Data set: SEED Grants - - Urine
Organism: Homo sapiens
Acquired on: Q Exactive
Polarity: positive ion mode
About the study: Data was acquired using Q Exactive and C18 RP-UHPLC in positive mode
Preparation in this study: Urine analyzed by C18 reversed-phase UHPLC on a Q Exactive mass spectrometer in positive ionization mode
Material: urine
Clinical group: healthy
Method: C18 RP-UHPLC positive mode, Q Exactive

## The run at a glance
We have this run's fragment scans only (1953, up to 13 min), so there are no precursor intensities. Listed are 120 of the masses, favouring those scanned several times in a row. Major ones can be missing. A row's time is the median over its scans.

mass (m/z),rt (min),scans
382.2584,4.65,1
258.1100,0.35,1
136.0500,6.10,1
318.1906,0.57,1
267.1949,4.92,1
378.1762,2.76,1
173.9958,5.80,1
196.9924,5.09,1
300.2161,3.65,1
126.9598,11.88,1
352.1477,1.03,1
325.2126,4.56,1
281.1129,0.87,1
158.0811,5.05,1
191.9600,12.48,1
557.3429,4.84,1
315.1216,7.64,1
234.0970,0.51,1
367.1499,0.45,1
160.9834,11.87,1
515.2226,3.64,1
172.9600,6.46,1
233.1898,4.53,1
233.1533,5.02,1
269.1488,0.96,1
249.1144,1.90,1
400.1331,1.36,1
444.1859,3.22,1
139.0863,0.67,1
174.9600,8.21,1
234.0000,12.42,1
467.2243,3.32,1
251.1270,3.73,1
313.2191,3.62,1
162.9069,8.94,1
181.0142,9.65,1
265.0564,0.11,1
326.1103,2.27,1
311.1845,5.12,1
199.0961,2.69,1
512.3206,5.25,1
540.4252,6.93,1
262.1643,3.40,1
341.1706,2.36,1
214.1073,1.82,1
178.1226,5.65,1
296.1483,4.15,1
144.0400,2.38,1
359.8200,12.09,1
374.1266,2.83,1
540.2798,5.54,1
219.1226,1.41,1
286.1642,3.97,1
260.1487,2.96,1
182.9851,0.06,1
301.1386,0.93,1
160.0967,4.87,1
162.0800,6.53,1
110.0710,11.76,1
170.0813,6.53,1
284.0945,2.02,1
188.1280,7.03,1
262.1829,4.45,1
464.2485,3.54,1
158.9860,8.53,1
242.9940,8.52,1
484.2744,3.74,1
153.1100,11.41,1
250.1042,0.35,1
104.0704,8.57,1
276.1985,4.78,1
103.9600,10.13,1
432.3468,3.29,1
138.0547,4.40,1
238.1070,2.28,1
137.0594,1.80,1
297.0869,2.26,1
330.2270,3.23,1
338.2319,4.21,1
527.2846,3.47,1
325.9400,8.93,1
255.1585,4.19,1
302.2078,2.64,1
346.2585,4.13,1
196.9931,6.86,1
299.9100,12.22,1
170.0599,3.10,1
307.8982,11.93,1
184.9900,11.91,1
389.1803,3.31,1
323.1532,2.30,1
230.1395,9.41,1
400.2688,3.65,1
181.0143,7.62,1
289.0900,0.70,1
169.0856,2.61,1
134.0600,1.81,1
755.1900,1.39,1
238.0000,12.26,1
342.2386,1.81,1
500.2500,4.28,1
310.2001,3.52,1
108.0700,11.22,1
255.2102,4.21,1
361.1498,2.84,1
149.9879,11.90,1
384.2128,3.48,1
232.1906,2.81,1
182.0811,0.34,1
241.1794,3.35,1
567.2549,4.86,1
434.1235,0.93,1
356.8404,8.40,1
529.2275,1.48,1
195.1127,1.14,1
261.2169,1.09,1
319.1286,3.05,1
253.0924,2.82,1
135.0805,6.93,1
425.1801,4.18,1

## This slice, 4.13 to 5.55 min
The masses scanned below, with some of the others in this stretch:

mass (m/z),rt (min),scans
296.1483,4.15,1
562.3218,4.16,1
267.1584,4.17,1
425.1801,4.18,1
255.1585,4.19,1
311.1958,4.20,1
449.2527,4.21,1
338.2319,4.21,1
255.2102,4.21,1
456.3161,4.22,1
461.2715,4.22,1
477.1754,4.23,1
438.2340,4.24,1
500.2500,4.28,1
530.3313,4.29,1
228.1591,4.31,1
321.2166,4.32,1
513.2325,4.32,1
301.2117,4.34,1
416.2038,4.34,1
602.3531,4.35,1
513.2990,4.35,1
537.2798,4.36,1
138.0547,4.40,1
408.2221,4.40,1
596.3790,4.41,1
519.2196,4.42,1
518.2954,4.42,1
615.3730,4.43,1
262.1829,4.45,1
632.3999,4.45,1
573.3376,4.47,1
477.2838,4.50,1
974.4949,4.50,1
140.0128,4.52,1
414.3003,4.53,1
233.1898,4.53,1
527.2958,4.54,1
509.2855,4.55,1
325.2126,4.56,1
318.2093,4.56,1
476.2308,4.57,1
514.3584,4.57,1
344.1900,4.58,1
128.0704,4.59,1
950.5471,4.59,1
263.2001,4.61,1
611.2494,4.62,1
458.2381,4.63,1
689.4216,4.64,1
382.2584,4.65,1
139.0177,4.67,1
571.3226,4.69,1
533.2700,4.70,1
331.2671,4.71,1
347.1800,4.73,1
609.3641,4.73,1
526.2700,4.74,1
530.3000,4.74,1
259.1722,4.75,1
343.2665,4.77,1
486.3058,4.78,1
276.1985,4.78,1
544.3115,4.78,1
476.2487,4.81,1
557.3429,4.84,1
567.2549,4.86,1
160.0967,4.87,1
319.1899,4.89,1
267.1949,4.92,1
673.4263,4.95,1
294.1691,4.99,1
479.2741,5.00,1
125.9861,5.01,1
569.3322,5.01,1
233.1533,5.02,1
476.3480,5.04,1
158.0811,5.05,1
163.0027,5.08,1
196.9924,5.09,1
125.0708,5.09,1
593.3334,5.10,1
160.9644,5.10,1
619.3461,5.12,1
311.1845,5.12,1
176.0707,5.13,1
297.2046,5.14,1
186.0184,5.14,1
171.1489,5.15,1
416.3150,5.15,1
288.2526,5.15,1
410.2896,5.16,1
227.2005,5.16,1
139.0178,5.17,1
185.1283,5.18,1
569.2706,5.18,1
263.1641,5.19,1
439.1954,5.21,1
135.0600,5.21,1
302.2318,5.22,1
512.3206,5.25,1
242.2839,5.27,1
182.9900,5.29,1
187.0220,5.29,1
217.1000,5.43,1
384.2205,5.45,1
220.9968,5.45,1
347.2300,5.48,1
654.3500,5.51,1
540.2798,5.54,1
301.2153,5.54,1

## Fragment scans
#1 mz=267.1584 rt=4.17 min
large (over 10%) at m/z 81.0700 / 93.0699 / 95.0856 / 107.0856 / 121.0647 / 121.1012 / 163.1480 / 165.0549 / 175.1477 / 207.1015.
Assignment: Composition C15H23O4+; not identified further.
Peak formulas, by exact mass:
m/z 81.0700 C6H9+
m/z 93.0699 C7H9+
m/z 95.0856 C7H11+
m/z 107.0856 C8H11+
m/z 121.0647 C8H9O+
m/z 121.1012 C9H13+
m/z 163.1480 C12H19+
m/z 165.0549 C9H9O3+
m/z 175.1477 C13H19+ (C2H4O4 lost)
m/z 207.1015 C12H15O3+ (C3H8O lost)

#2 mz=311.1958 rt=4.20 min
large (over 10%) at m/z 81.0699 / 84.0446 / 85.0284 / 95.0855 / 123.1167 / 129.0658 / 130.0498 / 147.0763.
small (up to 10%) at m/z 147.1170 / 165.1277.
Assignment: Ion C16H27N2O4+, likely [M+H]+ of C16H26N2O4; structure open. Likely class: Carboxylic acids and derivatives.
Peak formulas, by exact mass:
m/z 81.0699 C6H9+
m/z 84.0446 C4H6NO+
m/z 85.0284 C4H5O2+
m/z 95.0855 C7H11+
m/z 123.1167 C9H15+
m/z 129.0658 C5H9N2O2+
m/z 130.0498 C5H8NO3+
m/z 147.0763 C5H11N2O3+
m/z 147.1170 C11H15+
m/z 165.1277 C11H17O+

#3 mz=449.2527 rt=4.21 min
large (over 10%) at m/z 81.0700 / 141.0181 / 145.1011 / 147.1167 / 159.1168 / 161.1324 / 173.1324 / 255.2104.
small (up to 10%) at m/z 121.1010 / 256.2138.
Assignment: Tentatively Androsterone glucuronide, CC12CCC3C(CCC4CC(OC5OC(C(=O)O)C(O)C(O)C5O)CCC43C)C1CCC2=O or a related isomer (C25H38O8, [M+H-H2O]+). Likely class: Steroids and steroid derivatives.
Peak formulas, by exact mass:
m/z 81.0700 C6H9+
m/z 121.1010 C9H13+
m/z 141.0181 C6H5O4+
m/z 145.1011 C11H13+
m/z 147.1167 C11H15+
m/z 159.1168 C12H15+
m/z 161.1324 C12H17+
m/z 173.1324 C13H17+
m/z 255.2104 C19H27+

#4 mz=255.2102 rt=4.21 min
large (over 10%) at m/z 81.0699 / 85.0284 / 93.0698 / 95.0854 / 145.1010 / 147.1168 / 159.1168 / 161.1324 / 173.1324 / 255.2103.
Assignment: Composition C19H27+; not identified further. Likely class: Steroids and steroid derivatives.
Peak formulas, by exact mass:
m/z 81.0699 C6H9+
m/z 93.0698 C7H9+
m/z 95.0854 C7H11+
m/z 145.1010 C11H13+
m/z 147.1168 C11H15+
m/z 159.1168 C12H15+ (C7H12 lost)
m/z 161.1324 C12H17+ (C7H10 lost)
m/z 173.1324 C13H17+ (C6H10 lost)
m/z 255.2103 C19H27+ (precursor)
Candidates for C19H30O2 [M+H-2H2O]+, with the chance of each:
10% CC12C=CCC1C1C(O)CC3CC(O)CCC3(C)C1CC2
90% not listed

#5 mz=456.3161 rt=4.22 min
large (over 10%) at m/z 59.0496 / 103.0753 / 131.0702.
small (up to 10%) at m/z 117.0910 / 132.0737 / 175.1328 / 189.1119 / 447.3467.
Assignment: Ion C21H46NO9+, likely [M+NH4]+ of C21H42O9; structure open. Likely class: Organooxygen compounds.
Peak formulas, by exact mass:
m/z 59.0496 C3H7O+
m/z 103.0753 C5H11O2+
m/z 117.0910 C6H13O2+
m/z 131.0702 C6H11O3+
Candidates for C21H42O9 [M+NH4]+, with the chance of each:
15% CC(O)COC(C)COC(C)COC(C)COC(C)COC(C)COC(C)C(=O)O (in silico)
5% CC(O)COC(C)COC(C)COC(C)COC(C)COC(C)COCCC(=O)O
80% not listed

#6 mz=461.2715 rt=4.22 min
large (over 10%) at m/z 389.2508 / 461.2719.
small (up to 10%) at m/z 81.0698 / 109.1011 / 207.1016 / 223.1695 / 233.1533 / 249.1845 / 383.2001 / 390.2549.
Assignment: Elutes with scan 5, and together they fit one molecule, C21H42O9, as [M+NH4]+ there and [M+Na]+ here. The ion is then C21H42NaO9+.
Peak formulas, by exact mass:
m/z 207.1016 C12H15O3+
m/z 389.2508 C18H38NaO7+ (C3H4O2 lost)
m/z 461.2719 C21H42NaO9+ (precursor)

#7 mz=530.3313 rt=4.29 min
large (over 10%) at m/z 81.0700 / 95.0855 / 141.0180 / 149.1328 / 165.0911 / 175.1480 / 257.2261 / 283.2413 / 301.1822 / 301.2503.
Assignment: Ion C27H48NO9+, likely [M+NH4]+ of C27H44O9; structure open. Likely class: Steroids and steroid derivatives.
Peak formulas, by exact mass:
m/z 81.0700 C6H9+
m/z 95.0855 C7H11+
m/z 141.0180 C6H5O4+
m/z 149.1328 C11H17+
m/z 165.0911 C10H13O2+
m/z 175.1480 C13H19+
m/z 257.2261 C19H29+
m/z 283.2413 C21H31+

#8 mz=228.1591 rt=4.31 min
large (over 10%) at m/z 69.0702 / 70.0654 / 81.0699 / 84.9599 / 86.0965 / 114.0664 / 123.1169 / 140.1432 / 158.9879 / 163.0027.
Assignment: Ion C12H22NO3+, likely [M+H]+ of C12H21NO3; structure open. Likely class: Carboxylic acids and derivatives. This scan alone may not settle the call.
Peak formulas, by exact mass:
m/z 69.0702 C5H9+
m/z 70.0654 C4H8N+
m/z 81.0699 C6H9+
m/z 86.0965 C5H12N+
m/z 123.1169 C9H15+
m/z 140.1432 C9H18N+ (C3H4O3 lost)

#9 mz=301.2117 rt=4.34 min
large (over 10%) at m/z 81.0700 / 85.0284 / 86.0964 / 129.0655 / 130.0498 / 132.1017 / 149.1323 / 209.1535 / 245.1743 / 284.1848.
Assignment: [M+H]+ of C15H28N2O4; probably Gln-C10:0, CCCCCCCCCC(=O)NC(CCC(N)=O)C(=O)O or a near isomer. Likely class: Carboxylic acids and derivatives.
Peak formulas, by exact mass:
m/z 81.0700 C6H9+
m/z 85.0284 C4H5O2+
m/z 86.0964 C5H12N+
m/z 129.0655 C5H9N2O2+
m/z 130.0498 C5H8NO3+
m/z 132.1017 C6H14NO2+
m/z 149.1323 C11H17+
m/z 209.1535 C13H21O2+ (C2H8N2O2 lost)
m/z 245.1743 C13H25O4+ (C2H4N2 lost)
m/z 284.1848 C15H26NO4+ (NH3 lost)
Candidates for C15H28N2O4 [M+H]+, with the chance of each:
9% Gln-C10:0, CCCCCCCCCC(=O)NC(CCC(N)=O)C(=O)O
91% not listed

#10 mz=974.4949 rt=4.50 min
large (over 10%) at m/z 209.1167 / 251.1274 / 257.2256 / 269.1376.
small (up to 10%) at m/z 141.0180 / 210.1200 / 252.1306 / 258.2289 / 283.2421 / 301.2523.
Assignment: Best ion formula, uncertain: C47H76NO20+.
Peak formulas, by exact mass:
m/z 141.0180 C6H5O4+
m/z 209.1167 C12H17O3+
m/z 251.1274 C14H19O4+
m/z 257.2256 C19H29+
m/z 269.1376 C14H21O5+

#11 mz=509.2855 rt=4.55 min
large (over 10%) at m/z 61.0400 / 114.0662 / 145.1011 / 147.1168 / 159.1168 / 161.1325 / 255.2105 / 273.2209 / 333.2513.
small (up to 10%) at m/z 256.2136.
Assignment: Ion C26H41N2O8+, likely [M+H]+ of C26H40N2O8; structure open.
Peak formulas, by exact mass:
m/z 145.1011 C11H13+
m/z 147.1168 C11H15+
m/z 159.1168 C12H15+
m/z 161.1325 C12H17+
m/z 255.2105 C19H27+
m/z 273.2209 C19H29O+

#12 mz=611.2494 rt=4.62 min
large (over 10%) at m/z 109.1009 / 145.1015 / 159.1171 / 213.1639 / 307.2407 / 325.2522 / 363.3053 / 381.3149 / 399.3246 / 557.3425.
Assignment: Ranked ion formulas (unconfirmed): C30H43O11S+ 0.10. Fragments with one fitting formula: 159.1171 C12H15+, 145.1015 C11H13+, 109.1009 C8H13+.

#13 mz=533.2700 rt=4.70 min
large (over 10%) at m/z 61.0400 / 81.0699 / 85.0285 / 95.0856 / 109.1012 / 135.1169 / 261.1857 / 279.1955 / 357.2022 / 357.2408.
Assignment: Ion C27H42NaO9+, likely [M+Na]+ of C27H42O9; structure open.
Peak formulas, by exact mass:
m/z 81.0699 C6H9+
m/z 85.0285 C4H5O2+
m/z 95.0856 C7H11+
m/z 109.1012 C8H13+
m/z 135.1169 C10H15+
m/z 261.1857 C17H25O2+
m/z 279.1955 C17H27O3+
m/z 357.2022 C20H30NaO4+
m/z 357.2408 C21H34NaO3+

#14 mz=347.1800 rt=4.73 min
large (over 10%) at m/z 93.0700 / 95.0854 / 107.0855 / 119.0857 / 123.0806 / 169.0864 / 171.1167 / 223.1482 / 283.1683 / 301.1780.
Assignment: Fragments with one fitting formula: 171.1167 C13H15+, 169.0864 C9H13O3+, 123.0806 C8H11O+, 119.0857 C9H11+, 107.0855 C8H11+, 95.0854 C7H11+, 93.0700 C7H9+.

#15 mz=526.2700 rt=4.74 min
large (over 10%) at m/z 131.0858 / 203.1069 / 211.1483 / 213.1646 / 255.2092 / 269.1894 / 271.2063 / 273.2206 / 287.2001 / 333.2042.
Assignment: Ranked ion formulas (unconfirmed): C32H36N3O4+ 0.12. Fragments with one fitting formula: 131.0858 C10H11+.

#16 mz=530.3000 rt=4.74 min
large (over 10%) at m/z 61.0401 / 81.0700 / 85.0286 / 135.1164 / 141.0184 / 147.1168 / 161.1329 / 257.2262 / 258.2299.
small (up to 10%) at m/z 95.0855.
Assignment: Ranked ion formulas (unconfirmed): C32H40N3O4+ 0.11. Fragments with one fitting formula: 161.1329 C12H17+, 147.1168 C11H15+, 135.1164 C10H15+, 95.0855 C7H11+, 85.0286 C4H5O2+, 81.0700 C6H9+.

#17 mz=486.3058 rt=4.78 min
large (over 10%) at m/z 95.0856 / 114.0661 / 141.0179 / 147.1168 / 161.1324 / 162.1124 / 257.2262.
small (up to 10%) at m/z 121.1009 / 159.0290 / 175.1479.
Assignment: Fragments with one fitting formula: 162.1124 C7H16NO3+, 161.1324 C12H17+, 147.1168 C11H15+, 121.1009 C9H13+, 114.0661 C4H8N3O+, 95.0856 C7H11+.

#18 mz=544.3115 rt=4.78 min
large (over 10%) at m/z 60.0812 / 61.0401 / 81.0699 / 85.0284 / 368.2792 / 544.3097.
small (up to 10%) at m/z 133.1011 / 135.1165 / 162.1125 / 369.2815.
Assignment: Ion C27H46NO10+, likely [M+H]+ of C27H45NO10; structure open.
Peak formulas, by exact mass:
m/z 60.0812 C3H10N+
m/z 81.0699 C6H9+
m/z 85.0284 C4H5O2+
m/z 133.1011 C10H13+
m/z 135.1165 C10H15+
m/z 162.1125 C7H16NO3+
m/z 368.2792 C21H38NO4+
m/z 544.3097 C27H46NO10+ (precursor)

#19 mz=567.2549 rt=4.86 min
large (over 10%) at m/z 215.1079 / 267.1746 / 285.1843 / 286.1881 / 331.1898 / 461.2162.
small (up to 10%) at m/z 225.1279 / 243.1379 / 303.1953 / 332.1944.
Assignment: Ranked ion formulas (unconfirmed): C27H39N2O11+ 0.20.

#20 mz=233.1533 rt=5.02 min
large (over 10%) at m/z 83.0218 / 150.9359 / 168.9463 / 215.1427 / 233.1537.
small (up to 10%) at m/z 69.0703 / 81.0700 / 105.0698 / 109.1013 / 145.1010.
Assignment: Composition C15H21O2+; not identified further.

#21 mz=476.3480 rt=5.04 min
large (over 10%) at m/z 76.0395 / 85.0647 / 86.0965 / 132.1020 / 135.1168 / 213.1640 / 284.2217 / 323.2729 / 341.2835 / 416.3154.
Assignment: Ion C27H46N3O4+, likely [M+H]+ of C27H45N3O4; structure open. Likely class: Steroids and steroid derivatives. This scan alone may not settle the call.
Peak formulas, by exact mass:
m/z 76.0395 C2H6NO2+
m/z 85.0647 C5H9O+
m/z 86.0965 C5H12N+
m/z 132.1020 C6H14NO2+
m/z 135.1168 C10H15+
m/z 213.1640 C16H21+
m/z 284.2217 C16H30NO3+
m/z 323.2729 C24H35+
m/z 341.2835 C24H37O+
m/z 416.3154 C26H42NO3+ (CH4N2O lost)
Candidates for C27H45N3O4 [M+H]+, with the chance of each:
12% CC(CCC(=O)NCC(=O)O)C1CCC2C3CCC4CC(NC(N)=O)CCC4(C)C3CCC12C (in silico)
88% not listed

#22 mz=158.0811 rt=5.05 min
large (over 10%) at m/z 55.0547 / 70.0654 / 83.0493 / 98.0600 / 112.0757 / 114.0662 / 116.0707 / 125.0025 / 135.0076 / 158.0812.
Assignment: Ion C7H12NO3+, likely [M+H]+ of C7H11NO3; structure open.

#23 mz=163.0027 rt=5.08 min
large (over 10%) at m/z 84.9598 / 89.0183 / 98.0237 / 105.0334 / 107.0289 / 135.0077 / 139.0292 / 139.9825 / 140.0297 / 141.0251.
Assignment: Losses from the precursor: CO to 135.0077. Fragments with one fitting formula: 98.0237 C4H4NO2+.

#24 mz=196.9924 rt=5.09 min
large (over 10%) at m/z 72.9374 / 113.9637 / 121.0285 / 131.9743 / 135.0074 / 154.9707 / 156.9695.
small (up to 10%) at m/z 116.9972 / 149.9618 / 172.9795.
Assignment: Reads as inorganic or metal-containing ion.

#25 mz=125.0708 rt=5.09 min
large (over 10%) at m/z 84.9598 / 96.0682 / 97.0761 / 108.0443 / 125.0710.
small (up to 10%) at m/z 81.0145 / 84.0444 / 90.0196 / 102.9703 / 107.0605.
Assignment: Ion C6H9N2O+, likely [M+H]+ of C6H8N2O; structure open.
Peak formulas, by exact mass:
m/z 84.0444 C4H6NO+ (C2H3N lost)
m/z 97.0761 C5H9N2+ (CO lost)
m/z 107.0605 C6H7N2+ (H2O lost)
m/z 108.0443 C6H6NO+ (NH3 lost)
m/z 125.0710 C6H9N2O+ (precursor)

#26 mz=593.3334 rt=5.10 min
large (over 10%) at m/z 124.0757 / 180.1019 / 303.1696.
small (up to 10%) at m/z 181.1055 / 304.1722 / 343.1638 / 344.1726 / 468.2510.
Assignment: Tentatively Urobilinogen, CCC1=C(C)C(Cc2[nH]c(Cc3[nH]c(CC4NC(=O)C(C)=C4CC)c(C)c3CCC(=O)O)c(CCC(=O)O)c2C)NC1=O (C33H44N4O6, [M+H]+). Likely class: Tetrapyrroles and derivatives.
Peak formulas, by exact mass:
m/z 124.0757 C7H10NO+
m/z 180.1019 C10H14NO2+
m/z 303.1696 C17H23N2O3+
m/z 343.1638 C19H23N2O4+
Candidates for C33H44N4O6 [M+H]+, with the chance of each:
70% Urobilinogen, CCC1=C(C)C(Cc2[nH]c(Cc3[nH]c(CC4NC(=O)C(C)=C4CC)c(C)c3CCC(=O)O)c(CCC(=O)O)c2C)NC1=O
6% CCC1=C(C)C(Cc2[nH]c(Cc3[nH]c(CC4NC(=O)C(CC)=C4C)c(C)c3CCC(=O)O)c(CCC(=O)O)c2C)NC1=O
24% not listed

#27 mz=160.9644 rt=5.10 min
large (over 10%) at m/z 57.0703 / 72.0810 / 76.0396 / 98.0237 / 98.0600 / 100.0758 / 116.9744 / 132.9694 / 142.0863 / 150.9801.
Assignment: Losses from the precursor: CO to 132.9694, CO2 to 116.9744.

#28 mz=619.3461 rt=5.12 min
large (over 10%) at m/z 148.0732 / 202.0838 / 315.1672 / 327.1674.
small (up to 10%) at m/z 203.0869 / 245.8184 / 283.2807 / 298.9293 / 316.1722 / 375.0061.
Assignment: Likely Stercobilinogen, CCC1C(=O)NC(Cc2[nH]c(Cc3[nH]c(CC4NC(=O)C(C)C4CC)c(C)c3CCC(=O)O)c(CCC(=O)O)c2C)C1C (C33H48N4O6, [M+Na]+).
Peak formulas, by exact mass:
m/z 148.0732 C7H11NNaO+
m/z 202.0838 C10H13NNaO2+
Candidates for C33H48N4O6 [M+Na]+, with the chance of each:
77% Stercobilinogen, CCC1C(=O)NC(Cc2[nH]c(Cc3[nH]c(CC4NC(=O)C(C)C4CC)c(C)c3CCC(=O)O)c(CCC(=O)O)c2C)C1C
23% not listed

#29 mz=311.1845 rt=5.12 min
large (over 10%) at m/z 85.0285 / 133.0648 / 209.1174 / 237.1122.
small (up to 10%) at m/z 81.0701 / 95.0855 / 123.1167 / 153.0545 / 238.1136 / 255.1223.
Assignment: Ion C17H27O5+, likely [M+H]+ of C17H26O5; structure open. This scan alone may not settle the call.
Peak formulas, by exact mass:
m/z 81.0701 C6H9+
m/z 85.0285 C4H5O2+
m/z 95.0855 C7H11+
m/z 123.1167 C9H15+
m/z 133.0648 C9H9O+
m/z 153.0545 C8H9O3+
m/z 209.1174 C12H17O3+
m/z 237.1122 C13H17O4+ (C4H10O lost)
m/z 255.1223 C13H19O5+ (C4H8 lost)

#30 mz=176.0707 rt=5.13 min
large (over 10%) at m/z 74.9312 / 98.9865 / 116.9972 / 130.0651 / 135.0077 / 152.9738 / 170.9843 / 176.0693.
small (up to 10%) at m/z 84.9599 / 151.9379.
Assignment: Tentatively Indole-3-acetic acid, O=C(O)Cc1c[nH]c2ccccc12 (C10H9NO2, [M+H]+).

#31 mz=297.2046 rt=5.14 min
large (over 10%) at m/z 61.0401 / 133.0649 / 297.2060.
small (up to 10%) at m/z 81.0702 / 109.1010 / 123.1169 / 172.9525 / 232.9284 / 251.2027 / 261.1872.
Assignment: Fragments with one fitting formula: 123.1169 C9H15+, 109.1010 C8H13+, 81.0702 C6H9+.

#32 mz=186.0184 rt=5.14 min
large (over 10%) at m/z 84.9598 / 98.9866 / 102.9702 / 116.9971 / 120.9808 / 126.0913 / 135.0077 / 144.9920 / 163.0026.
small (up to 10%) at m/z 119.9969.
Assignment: No annotation.

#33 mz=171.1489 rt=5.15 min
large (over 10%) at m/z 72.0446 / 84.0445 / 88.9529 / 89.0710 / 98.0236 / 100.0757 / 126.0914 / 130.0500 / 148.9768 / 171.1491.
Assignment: Tentatively 3-Cyclohexyl-1,1-dimethylurea, CN(C)C(=O)NC1CCCCC1 or a related isomer (C9H18N2O, [M+H]+).
Peak formulas, by exact mass:
m/z 72.0446 C3H6NO+ (C6H13N lost)
m/z 84.0445 C4H6NO+ (C5H13N lost)
m/z 89.0710 C3H9N2O+ (C6H10 lost)
m/z 100.0757 C5H10NO+ (C4H9N lost)
m/z 126.0914 C7H12NO+ (C2H7N lost)
m/z 171.1491 C9H19N2O+ (precursor)
Candidates for C9H18N2O [M+H]+, with the chance of each:
43% 3-Cyclohexyl-1,1-dimethylurea, CN(C)C(=O)NC1CCCCC1
57% not listed

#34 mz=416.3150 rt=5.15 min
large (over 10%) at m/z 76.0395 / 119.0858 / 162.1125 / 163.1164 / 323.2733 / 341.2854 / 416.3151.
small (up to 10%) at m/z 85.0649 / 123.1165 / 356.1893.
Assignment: Likely Glycolithocholic acid, CC(CCC(=O)NCC(=O)O)C1CCC2C3CCC4CC(O)CCC4(C)C3CCC12C (C26H43NO4, [M+H-H2O]+). Likely class: Steroids and steroid derivatives.
Peak formulas, by exact mass:
m/z 76.0395 C2H6NO2+
m/z 85.0649 C5H9O+
m/z 119.0858 C9H11+
m/z 123.1165 C9H15+
m/z 162.1125 C7H16NO3+
m/z 323.2733 C24H35+ (C2H7NO3 lost)
m/z 341.2854 C24H37O+ (C2H5NO2 lost)
m/z 416.3151 C26H42NO3+ (precursor)
Candidates for C26H43NO4 [M+H-H2O]+, with the chance of each:
83% Glycolithocholic acid, CC(CCC(=O)NCC(=O)O)C1CCC2C3CCC4CC(O)CCC4(C)C3CCC12C
17% not listed

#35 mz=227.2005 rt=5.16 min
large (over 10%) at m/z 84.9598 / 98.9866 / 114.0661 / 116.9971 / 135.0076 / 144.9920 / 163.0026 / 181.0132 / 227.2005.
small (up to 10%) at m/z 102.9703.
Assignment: Best ion formula, uncertain: C14H27O2+. The call may need more than this one scan. Some main peaks are unassigned, so the spectrum may be mixed.

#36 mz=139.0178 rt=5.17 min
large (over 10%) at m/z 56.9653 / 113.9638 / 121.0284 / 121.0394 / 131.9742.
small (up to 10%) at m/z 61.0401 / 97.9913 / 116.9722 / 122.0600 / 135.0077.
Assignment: Reads as calcium adduct ion (CaC4H7N2O+). This scan alone may not settle the call.

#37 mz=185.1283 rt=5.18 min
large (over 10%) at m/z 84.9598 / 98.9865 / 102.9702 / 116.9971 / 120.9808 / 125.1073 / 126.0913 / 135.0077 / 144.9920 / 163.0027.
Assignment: Ion C9H17N2O2+, likely [M+H]+ of C9H16N2O2; structure open. Some main peaks are unassigned, so the spectrum may be mixed.

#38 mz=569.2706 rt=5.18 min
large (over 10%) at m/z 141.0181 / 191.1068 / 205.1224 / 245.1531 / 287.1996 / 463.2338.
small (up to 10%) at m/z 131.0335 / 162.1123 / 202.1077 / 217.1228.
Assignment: Ranked ion formulas (unconfirmed): C27H41N2O11+ 0.10.

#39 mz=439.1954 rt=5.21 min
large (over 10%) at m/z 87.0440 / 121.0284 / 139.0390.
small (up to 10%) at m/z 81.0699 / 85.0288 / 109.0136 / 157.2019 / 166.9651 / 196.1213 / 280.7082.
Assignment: Best ion formula, uncertain: C22H31O9+. Another ion of the same compound would help confirm this.
Peak formulas, by exact mass:
m/z 81.0699 C6H9+
m/z 87.0440 C4H7O2+
m/z 121.0284 C7H5O2+
m/z 139.0390 C7H7O3+

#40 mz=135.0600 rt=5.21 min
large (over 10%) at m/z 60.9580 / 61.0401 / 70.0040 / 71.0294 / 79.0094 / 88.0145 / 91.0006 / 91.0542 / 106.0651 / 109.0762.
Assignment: Not annotated.

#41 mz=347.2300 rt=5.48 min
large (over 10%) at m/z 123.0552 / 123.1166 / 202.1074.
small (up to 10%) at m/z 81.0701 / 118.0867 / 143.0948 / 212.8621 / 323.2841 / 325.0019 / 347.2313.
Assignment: Fragments with one fitting formula: 123.1166 C9H15+, 123.0552 C6H7N2O+, 118.0867 C5H12NO2+, 81.0701 C6H9+.

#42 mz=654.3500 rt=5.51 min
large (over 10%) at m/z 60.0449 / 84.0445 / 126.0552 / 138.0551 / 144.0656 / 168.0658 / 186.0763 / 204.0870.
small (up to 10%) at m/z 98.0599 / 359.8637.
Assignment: Ranked ion formulas (unconfirmed): C33H52NO12+ 0.15. Fragments with one fitting formula: 168.0658 C8H10NO3+, 144.0656 C6H10NO3+, 138.0551 C7H8NO2+, 126.0552 C6H8NO2+, 84.0445 C4H6NO+, 60.0449 C2H6NO+.

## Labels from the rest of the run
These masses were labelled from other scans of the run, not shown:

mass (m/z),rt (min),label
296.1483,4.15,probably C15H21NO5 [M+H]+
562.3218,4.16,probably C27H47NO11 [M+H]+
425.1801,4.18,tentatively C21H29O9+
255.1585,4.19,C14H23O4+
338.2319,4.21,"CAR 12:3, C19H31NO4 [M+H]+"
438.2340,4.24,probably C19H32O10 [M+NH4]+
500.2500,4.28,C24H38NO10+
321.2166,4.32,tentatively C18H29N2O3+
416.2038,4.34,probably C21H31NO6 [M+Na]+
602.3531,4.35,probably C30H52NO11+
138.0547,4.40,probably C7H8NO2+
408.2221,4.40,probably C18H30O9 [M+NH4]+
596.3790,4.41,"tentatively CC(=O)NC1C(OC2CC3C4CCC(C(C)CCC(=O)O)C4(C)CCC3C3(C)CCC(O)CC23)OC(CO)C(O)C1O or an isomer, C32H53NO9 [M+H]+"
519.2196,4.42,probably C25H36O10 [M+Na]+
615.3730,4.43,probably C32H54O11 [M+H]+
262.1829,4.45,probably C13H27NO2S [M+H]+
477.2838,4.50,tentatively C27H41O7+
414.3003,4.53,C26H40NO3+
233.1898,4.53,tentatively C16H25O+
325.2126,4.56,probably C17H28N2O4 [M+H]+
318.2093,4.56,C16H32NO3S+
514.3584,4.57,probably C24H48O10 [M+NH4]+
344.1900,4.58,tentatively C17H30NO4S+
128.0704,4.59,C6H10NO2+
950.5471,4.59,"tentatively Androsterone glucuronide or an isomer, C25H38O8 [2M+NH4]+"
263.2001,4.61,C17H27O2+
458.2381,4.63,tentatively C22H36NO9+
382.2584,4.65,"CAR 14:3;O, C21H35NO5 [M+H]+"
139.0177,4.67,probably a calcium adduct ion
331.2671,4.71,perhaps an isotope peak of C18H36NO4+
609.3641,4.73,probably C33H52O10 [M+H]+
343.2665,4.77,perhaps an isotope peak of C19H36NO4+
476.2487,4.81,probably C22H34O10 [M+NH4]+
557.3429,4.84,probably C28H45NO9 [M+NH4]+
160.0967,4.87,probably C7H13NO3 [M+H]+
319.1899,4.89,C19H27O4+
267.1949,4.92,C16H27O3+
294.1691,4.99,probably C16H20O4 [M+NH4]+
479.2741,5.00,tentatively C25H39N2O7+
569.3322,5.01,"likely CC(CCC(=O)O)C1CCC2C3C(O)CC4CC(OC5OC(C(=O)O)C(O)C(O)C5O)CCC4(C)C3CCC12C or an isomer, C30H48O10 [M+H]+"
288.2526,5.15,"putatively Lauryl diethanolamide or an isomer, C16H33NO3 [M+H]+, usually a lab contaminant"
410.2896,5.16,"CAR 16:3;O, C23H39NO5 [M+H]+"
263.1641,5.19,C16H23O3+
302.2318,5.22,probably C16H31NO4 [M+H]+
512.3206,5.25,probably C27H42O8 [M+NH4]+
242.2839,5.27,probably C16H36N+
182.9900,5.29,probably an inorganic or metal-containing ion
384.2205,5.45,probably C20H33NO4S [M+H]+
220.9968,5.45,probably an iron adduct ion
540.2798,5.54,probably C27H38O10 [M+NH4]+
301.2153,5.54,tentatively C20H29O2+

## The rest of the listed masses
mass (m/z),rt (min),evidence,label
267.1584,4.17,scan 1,C15H23O4+
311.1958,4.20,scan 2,probably C16H26N2O4 [M+H]+
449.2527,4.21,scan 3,"tentatively Androsterone glucuronide or an isomer, C25H38O8 [M+H-H2O]+"
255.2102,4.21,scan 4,C19H27+
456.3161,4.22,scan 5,probably C21H42O9 [M+NH4]+
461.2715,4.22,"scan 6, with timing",probably [M+Na]+ of the molecule that gives 456.3161 (C21H42O9)
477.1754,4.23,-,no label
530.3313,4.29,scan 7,probably C27H44O9 [M+NH4]+
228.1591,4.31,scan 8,probably C12H21NO3 [M+H]+
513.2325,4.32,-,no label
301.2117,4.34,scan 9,"likely Gln-C10:0 or an isomer, C15H28N2O4 [M+H]+"
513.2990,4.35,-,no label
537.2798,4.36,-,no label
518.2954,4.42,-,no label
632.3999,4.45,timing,probably [M+NH4]+ of the molecule that gives 615.3730 (C32H54O11)
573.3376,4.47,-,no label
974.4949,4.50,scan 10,tentatively C47H76NO20+
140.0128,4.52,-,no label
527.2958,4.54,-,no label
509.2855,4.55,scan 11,probably C26H40N2O8 [M+H]+
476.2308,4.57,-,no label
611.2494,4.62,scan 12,no label
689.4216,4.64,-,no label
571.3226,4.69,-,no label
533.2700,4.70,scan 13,probably C27H42O9 [M+Na]+
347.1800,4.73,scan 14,no label
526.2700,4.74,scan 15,no label
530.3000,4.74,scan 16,no label
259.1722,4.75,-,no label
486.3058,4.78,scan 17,no label
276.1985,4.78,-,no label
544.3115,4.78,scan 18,probably C27H45NO10 [M+H]+
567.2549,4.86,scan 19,no label
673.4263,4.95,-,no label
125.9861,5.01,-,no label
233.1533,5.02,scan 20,probably C15H21O2+
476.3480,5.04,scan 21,probably C27H45N3O4 [M+H]+
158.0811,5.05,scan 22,probably C7H11NO3 [M+H]+
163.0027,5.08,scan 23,no label
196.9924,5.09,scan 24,probably an inorganic or metal-containing ion
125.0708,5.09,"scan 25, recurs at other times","probably C6H8N2O [M+H]+ (perhaps background, or a peak's tail)"
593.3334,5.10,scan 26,"tentatively Urobilinogen, C33H44N4O6 [M+H]+"
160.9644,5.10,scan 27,no label
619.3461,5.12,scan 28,"likely Stercobilinogen, C33H48N4O6 [M+Na]+"
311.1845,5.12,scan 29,probably C17H26O5 [M+H]+
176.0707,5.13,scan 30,"tentatively Indole-3-acetic acid, C10H9NO2 [M+H]+"
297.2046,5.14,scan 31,no label
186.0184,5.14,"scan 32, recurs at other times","no label (perhaps background, or a peak's tail)"
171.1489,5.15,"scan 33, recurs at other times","tentatively 3-Cyclohexyl-1,1-dimethylurea or an isomer, C9H18N2O [M+H]+ (perhaps background, or a peak's tail)"
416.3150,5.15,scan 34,"likely Glycolithocholic acid, C26H43NO4 [M+H-H2O]+"
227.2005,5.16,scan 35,tentatively C14H27O2+ (the spectrum may be mixed)
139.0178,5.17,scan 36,probably a calcium adduct ion
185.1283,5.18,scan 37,probably C9H16N2O2 [M+H]+ (the spectrum may be mixed)
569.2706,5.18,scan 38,no label
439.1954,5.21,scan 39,tentatively C22H31O9+
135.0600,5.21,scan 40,no label
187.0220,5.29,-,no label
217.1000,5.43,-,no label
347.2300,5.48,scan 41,no label
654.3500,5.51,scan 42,no label

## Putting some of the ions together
- At 4.22 min, 2 masses probably come from one molecule, C21H42O9: 456.3161 [M+NH4]+ and 461.2715 [M+Na]+.
- At 4.43 min, 2 masses probably come from one molecule, C32H54O11: 615.3730 [M+H]+ and 632.3999 [M+NH4]+.